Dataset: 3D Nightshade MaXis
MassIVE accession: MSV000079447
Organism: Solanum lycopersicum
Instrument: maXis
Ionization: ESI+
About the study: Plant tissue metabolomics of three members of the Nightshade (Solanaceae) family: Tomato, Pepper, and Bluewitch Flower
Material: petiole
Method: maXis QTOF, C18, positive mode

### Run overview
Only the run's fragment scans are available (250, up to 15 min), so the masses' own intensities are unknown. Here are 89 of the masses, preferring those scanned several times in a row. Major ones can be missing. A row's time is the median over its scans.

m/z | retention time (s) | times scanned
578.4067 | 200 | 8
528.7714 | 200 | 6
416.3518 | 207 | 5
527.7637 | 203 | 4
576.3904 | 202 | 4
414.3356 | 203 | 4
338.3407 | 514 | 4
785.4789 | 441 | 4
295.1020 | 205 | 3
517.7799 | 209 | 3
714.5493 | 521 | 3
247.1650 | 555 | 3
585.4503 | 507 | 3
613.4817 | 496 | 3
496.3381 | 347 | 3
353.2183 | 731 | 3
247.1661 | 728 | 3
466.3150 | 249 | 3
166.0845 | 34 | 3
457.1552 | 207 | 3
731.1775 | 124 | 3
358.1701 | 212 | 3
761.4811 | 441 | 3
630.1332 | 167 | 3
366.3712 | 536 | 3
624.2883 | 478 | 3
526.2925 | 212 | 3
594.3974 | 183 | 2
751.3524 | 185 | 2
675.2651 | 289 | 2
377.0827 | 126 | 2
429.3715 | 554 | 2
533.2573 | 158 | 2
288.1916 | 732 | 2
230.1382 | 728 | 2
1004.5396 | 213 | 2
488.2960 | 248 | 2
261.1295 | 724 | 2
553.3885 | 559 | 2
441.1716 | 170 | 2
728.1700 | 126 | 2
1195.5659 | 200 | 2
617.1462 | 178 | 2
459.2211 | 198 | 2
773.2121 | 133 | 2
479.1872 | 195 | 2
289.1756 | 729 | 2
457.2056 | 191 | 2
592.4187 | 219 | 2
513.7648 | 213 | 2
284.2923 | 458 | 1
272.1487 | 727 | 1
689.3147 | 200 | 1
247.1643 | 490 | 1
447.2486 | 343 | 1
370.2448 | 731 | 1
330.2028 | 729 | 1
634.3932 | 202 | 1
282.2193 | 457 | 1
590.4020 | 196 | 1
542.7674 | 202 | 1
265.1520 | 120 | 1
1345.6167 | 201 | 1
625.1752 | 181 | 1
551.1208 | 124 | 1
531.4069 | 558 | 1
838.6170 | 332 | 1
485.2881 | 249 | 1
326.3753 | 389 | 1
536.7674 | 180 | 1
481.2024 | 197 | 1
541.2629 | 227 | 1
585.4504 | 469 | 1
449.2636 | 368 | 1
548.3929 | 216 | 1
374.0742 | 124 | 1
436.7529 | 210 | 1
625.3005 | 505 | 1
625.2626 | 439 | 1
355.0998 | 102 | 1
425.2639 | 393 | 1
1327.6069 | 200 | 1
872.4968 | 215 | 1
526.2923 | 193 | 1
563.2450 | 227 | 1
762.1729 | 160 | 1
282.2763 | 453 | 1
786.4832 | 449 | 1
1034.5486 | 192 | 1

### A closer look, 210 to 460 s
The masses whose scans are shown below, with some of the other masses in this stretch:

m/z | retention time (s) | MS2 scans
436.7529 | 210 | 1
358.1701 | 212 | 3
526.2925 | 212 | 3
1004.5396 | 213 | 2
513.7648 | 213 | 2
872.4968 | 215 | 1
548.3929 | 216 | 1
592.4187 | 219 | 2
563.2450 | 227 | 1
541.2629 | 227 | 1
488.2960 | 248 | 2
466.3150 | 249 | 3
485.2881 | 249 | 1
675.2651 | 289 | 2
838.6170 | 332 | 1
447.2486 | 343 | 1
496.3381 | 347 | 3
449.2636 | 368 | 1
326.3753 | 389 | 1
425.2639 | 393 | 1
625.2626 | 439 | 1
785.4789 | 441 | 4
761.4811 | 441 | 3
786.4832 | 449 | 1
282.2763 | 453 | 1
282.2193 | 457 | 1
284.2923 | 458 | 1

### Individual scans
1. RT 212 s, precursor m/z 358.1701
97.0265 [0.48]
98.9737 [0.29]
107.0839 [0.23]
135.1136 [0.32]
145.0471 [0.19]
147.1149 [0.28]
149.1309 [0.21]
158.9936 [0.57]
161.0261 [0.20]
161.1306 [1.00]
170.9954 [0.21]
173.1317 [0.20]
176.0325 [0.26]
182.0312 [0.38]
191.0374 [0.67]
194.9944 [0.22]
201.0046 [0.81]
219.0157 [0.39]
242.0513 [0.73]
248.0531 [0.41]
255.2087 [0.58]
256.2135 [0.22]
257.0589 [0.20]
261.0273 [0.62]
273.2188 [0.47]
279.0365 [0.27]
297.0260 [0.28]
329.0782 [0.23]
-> Small ions: 173.1317 C13H17+, 161.1306 C12H17+, 149.1309 C11H17+, 147.1149 C11H15+.

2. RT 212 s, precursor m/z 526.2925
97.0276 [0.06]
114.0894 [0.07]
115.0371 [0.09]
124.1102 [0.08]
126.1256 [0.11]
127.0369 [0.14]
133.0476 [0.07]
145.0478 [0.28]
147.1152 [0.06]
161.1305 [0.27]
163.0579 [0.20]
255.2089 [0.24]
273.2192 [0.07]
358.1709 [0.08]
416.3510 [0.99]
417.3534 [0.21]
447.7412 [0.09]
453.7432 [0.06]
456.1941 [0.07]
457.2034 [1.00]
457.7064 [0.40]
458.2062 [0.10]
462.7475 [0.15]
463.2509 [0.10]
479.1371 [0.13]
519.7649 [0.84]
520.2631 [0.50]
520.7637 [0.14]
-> Small ions: 161.1305 C12H17+, 147.1152 C11H15+, 126.1256 C8H16N+.

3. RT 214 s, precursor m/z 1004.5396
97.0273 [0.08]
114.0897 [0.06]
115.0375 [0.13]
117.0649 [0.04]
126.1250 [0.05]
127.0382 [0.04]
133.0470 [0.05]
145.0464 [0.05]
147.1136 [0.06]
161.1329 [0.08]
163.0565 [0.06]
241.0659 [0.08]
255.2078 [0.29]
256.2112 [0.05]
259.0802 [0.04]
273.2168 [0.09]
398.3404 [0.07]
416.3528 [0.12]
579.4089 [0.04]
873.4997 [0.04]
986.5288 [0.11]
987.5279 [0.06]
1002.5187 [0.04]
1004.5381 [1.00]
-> Likely formula C49H81NO20 ([M+H]+, ion C49H82NO20+). Class: Steroids and steroid derivatives.
Peak formulas, by exact mass: 97.0273 C5H5O2+; 114.0897 C6H12NO+; 115.0375 C5H7O3+; 126.1250 C8H16N+; 127.0382 C6H7O3+; 133.0470 C5H9O4+; 255.2078 C19H27+; 259.0802 C11H15O7+; 273.2168 C19H29O+; 398.3404 C27H44NO+; 873.4997 C41H77O19+; 986.5288 C49H80NO19+; 1004.5381 precursor

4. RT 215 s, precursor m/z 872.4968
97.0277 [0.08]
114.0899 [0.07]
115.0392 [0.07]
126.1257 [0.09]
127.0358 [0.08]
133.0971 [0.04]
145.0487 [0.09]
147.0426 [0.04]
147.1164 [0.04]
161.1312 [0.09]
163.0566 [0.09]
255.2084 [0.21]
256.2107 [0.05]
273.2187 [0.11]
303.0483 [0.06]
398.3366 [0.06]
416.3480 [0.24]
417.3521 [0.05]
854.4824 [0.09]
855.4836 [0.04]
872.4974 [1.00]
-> Likely formula C44H73NO16 ([M+H]+, ion C44H74NO16+). Class: Steroids and steroid derivatives.
Structure candidates for C44H73NO16 [M+H]+, most likely first: CC1CCC2(NC1)OC1CC3C4CCC5CC(OC6OC(CO)C(OC7OC(CO)C(O)C(O)C7OC7OCC(O)C(O)C7O)C(O)C6O)CCC5(C)C4CCC3(C)C1C2C: 0.07; CC1CCC2(NC1)OC1CC3C4CCC5CC(OC6OC(CO)C(O)C(OC7OCC(O)C(O)C7O)C6OC6OC(CO)C(O)C(O)C6O)CCC5(C)C4CCC3(C)C1C2C (in silico): 0.03; something else: 0.90
Peak formulas, by exact mass: 97.0277 C5H5O2+; 114.0899 C6H12NO+; 126.1257 C8H16N+; 145.0487 C6H9O4+; 147.0426 C9H7O2+; 147.1164 C11H15+; 161.1312 C12H17+; 255.2084 C19H27+; 273.2187 C19H29O+; 303.0483 C15H11O7+; 398.3366 C27H44NO+; 416.3480 C27H46NO2+; 854.4824 C44H72NO15+; 872.4974 precursor

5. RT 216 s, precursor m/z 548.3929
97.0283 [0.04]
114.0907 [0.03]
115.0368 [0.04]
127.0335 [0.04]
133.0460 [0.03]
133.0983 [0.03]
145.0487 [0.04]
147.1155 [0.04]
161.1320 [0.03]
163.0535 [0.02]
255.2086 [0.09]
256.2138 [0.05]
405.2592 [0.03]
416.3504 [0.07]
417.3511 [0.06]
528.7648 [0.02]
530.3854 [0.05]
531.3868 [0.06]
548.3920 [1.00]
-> Likely formula C32H53NO6 ([M+H]+, ion C32H54NO6+).
Structure candidates for C32H53NO6 [M+H]+, most likely first: CC1CCC2(NC1)OC1CC3C4CCC5CC(OC6OCC(O)C(O)C6O)CCC5(C)C4CCC3(C)C1C2C (in silico): 0.18; something else: 0.82
Peak formulas, by exact mass: 97.0283 C5H5O2+; 114.0907 C6H12NO+; 115.0368 C5H7O3+; 145.0487 C6H9O4+; 147.1155 C11H15+; 161.1320 C12H17+; 163.0535 C13H7+; 255.2086 C19H27+; 405.2592 C24H37O5+; 416.3504 C27H46NO2+; 417.3511 C24H49O5+; 548.3920 precursor

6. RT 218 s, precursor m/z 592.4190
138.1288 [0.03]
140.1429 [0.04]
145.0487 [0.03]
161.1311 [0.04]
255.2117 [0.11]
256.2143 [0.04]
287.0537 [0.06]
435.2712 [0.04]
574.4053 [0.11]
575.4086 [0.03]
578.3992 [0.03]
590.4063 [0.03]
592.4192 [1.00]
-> Likely formula C34H57NO7 ([M+H]+, ion C34H58NO7+). Class: Steroids and steroid derivatives.
Structure candidates for C34H57NO7 [M+H]+, most likely first: CC1CCC2(OC3CC4C5CCC6CC(OC7OC(CO)C(O)C(O)C7O)CCC6(C)C5CCC4(C)C3C2C)N(C)C1 (in silico): 0.18; something else: 0.82
Peak formulas, by exact mass: 140.1429 C9H18N+; 145.0487 C6H9O4+; 161.1311 C12H17+; 435.2712 C25H39O6+; 574.4053 C34H56NO6+; 578.3992 C33H56NO7+; 592.4192 precursor

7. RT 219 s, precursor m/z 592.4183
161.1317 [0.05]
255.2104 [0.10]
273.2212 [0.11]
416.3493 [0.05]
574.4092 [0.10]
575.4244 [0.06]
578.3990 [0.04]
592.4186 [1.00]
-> Best ion formula, uncertain: C34H58NO7+. This scan alone may not settle the call.

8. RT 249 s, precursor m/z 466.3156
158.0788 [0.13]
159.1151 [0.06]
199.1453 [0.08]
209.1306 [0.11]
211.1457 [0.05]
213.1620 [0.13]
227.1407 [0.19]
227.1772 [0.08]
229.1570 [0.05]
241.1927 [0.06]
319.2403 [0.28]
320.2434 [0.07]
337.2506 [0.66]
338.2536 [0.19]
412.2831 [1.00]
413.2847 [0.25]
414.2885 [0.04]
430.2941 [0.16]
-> [M+H]+, C26H43NO6, C1CC(O)CC2CC(O)C3C(CC(O)C4(C)C(C(C)CCC(=O)NCC(=O)O)CCC34)C12C, glycocholic acid [level 2]. Belongs to Steroids and steroid derivatives.
Peak formulas, by exact mass: 158.0788 C7H12NO3+; 159.1151 C12H15+; 199.1453 C15H19+; 209.1306 C16H17+; 211.1457 C16H19+; 213.1620 C16H21+; 227.1407 C16H19O+; 227.1772 C17H23+; 229.1570 C16H21O+; 241.1927 C18H25+; 319.2403 C24H31+; 337.2506 C24H33O+; 412.2831 C26H38NO3+; 430.2941 C26H40NO4+

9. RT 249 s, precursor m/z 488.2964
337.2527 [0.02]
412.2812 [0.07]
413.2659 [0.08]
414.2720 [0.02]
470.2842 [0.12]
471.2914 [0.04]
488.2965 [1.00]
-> Elutes with scan 8, and together they fit one molecule, C26H43NO6, as [M+H]+ there and [M+Na]+ here. Tentatively glycocholic acid, CC(CCC(=O)NCC(=O)O)C1CCC2C3C(O)CC4CC(O)CCC4(C)C3CC(O)C12C (C26H43NO6, [M+Na]+). Class: Steroids and steroid derivatives.
Structure candidates for C26H43NO6 [M+Na]+, most likely first: glycocholic acid, CC(CCC(=O)NCC(=O)O)C1CCC2C3C(O)CC4CC(O)CCC4(C)C3CC(O)C12C: 0.59; CC(CCC(=O)NCC(=O)O)C1CCC2C3CC(O)C4CC(O)CCC4(C)C3CC(O)C12C: 0.04; something else: 0.37
Peak formulas, by exact mass: 337.2527 C17H37O6+; 413.2659 C26H37O4+; 470.2842 C26H41NNaO5+; 488.2965 precursor

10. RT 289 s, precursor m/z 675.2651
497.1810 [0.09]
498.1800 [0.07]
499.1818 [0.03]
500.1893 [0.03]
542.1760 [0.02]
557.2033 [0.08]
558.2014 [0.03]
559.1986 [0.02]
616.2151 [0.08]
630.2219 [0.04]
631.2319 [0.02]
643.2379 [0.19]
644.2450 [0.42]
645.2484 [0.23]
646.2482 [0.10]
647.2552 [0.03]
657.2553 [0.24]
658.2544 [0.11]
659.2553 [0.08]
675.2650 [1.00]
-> Formula candidates: C38H40N2NaO8+, score 0.31. Precursor loses CH2O to 645.2484.

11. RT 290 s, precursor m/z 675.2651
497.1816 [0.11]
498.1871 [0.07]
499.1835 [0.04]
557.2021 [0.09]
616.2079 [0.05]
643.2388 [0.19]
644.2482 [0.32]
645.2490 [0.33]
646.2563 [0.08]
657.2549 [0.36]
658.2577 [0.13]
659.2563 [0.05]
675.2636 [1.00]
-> Formula candidates: C40H39N2O8+, score 0.08. Precursor loses CH2O to 645.2490.

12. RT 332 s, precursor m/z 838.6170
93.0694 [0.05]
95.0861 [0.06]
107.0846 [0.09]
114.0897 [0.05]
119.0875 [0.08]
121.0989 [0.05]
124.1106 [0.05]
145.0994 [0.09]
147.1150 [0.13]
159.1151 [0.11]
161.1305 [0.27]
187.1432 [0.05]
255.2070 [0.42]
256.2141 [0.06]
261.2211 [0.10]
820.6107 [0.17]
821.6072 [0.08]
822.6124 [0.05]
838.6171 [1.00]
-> Best ion formula, uncertain: C51H84NO8+.
Structure candidates for C51H83NO8 [M+H]+, most likely first: CCC=CCC=CCC=CCCCCCCCC(=O)OCC1OC(OC2CCC3(C)C(CCC4C3CCC3(C)C4CC4OC5(CCC(C)CN5)C(C)C43)C2)C(O)C(O)C1O (in silico): 0.12; something else: 0.88
Peak formulas, by exact mass: 93.0694 C7H9+; 107.0846 C8H11+; 114.0897 C6H12NO+; 121.0989 C9H13+; 124.1106 C8H14N+; 145.0994 C11H13+; 147.1150 C11H15+; 159.1151 C12H15+; 161.1305 C12H17+; 255.2070 C19H27+; 838.6171 precursor

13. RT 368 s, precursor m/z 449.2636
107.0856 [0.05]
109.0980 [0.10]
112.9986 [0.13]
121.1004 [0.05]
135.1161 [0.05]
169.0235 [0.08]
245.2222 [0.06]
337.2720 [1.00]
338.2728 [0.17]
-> Tentatively CCCCCC=CCC=CCCCCCCCC(=O)OCC(O)COP(=O)(O)OC or a related isomer (C22H41O7P, [M+H]+). Class: Glycerophospholipids.
Peak formulas, by exact mass: 107.0856 C8H11+; 112.9986 CH6O4P+; 121.1004 C9H13+; 135.1161 C10H15+; 169.0235 C4H10O5P+; 245.2222 C18H29+; 337.2720 C21H37O3+

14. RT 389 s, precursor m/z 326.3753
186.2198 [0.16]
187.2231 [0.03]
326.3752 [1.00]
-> [M]+ of C22H48N: Didecyl-dimethylammonium, CCCCCCCCCC[N+](C)(C)CCCCCCCCCC, or an isomer much like it. Class: Organonitrogen compounds.
Peak formulas, by exact mass: 186.2198 C12H28N+; 326.3752 precursor

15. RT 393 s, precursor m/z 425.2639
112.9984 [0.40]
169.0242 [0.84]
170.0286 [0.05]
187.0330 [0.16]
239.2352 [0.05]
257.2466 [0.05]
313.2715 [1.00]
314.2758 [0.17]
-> Tentatively CCCCCCCCCCCCCCCC(=O)OCC(O)COP(=O)(O)OC or a related isomer (C20H41O7P, [M+H]+).
Peak formulas, by exact mass: 112.9984 CH6O4P+; 169.0242 C4H10O5P+; 239.2352 C16H31O+; 257.2466 C16H33O2+; 313.2715 C19H37O3+

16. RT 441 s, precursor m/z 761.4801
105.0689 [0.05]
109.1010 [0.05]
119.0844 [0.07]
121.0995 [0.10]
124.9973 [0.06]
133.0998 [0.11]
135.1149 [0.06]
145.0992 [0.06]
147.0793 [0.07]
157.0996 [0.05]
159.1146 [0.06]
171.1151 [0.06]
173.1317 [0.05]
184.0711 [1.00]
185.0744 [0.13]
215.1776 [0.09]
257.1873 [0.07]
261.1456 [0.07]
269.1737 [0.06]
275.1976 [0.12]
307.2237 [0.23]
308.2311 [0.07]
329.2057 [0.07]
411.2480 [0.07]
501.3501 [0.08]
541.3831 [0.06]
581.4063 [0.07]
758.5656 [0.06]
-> Small ions: 171.1151 C13H15+, 133.0998 C10H13+, 119.0844 C9H11+, 105.0689 C8H9+.

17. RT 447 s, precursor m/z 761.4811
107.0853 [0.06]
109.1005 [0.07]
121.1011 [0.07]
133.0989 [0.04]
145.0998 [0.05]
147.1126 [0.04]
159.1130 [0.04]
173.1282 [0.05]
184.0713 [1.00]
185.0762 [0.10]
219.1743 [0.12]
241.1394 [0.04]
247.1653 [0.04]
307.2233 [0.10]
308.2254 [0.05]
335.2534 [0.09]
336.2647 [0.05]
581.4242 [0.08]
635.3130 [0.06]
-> Small ions: 145.0998 C11H13+, 121.1011 C9H13+, 109.1005 C8H13+, 107.0853 C8H11+.

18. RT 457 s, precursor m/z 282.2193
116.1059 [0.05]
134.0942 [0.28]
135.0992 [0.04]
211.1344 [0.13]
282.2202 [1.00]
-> Tentatively N-phenyl-4-(2,4,4-trimethylpentan-2-yl)aniline, CC(C)(C)CC(C)(C)c1ccc(Nc2ccccc2)cc1 (C20H27N, [M+H]+). Class: Benzene and substituted derivatives.
Structure candidates for C20H27N [M+H]+, most likely first: N-phenyl-4-(2,4,4-trimethylpentan-2-yl)aniline, CC(C)(C)CC(C)(C)c1ccc(Nc2ccccc2)cc1: 0.56; DBDPA, CC(C)(C)c1ccc(Nc2ccc(C(C)(C)C)cc2)cc1: 0.10; 4-(2-methylheptan-2-yl)-N-phenylaniline, CCCCCC(C)(C)c1ccc(Nc2ccccc2)cc1: 0.06; something else: 0.28
Peak formulas, by exact mass: 134.0942 C9H12N+; 282.2202 precursor

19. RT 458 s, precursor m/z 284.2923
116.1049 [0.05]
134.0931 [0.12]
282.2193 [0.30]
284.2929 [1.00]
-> Best ion formula, uncertain: C18H38NO+.

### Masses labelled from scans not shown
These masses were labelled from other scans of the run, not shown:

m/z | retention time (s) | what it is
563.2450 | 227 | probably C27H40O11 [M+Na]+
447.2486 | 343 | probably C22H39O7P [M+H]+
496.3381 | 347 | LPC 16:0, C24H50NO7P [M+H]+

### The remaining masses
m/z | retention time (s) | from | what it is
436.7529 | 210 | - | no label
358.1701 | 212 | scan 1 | no label
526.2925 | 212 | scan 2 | no label
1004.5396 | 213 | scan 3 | probably C49H81NO20 [M+H]+
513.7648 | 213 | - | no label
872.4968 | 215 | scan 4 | probably C44H73NO16 [M+H]+
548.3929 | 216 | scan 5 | probably C32H53NO6 [M+H]+
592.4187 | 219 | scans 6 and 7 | probably C34H57NO7 [M+H]+
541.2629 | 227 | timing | probably [M+H]+ of the molecule that gives 563.2450 (C27H40O11)
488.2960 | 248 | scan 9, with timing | probably [M+Na]+ of the molecule that gives 466.3150 (putatively glycocholic acid)
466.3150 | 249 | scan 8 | putatively glycocholic acid, C26H43NO6 [M+H]+
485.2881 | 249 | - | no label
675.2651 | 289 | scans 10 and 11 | no label
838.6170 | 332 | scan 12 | tentatively C51H84NO8+
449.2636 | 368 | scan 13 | tentatively CCCCCC=CCC=CCCCCCCCC(=O)OCC(O)COP(=O)(O)OC or an isomer, C22H41O7P [M+H]+
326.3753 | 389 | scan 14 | Didecyl-dimethylammonium or an isomer, C22H48N [M]+, usually a lab contaminant
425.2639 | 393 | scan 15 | tentatively CCCCCCCCCCCCCCCC(=O)OCC(O)COP(=O)(O)OC or an isomer, C20H41O7P [M+H]+
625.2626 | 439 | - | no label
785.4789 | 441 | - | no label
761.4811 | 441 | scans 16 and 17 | no label
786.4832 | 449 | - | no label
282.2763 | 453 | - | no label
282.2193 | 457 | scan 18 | tentatively N-phenyl-4-(2,4,4-trimethylpentan-2-yl)aniline, C20H27N [M+H]+, usually a lab contaminant
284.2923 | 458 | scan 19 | tentatively C18H38NO+

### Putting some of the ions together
- At 227 s, 2 masses probably come from one molecule, C27H40O11: 563.2450 [M+Na]+ and 541.2629 [M+H]+.
- At 249 s, 2 masses probably come from one molecule, putatively glycocholic acid (C26H43NO6): 466.3150 [M+H]+ and 488.2960 [M+Na]+.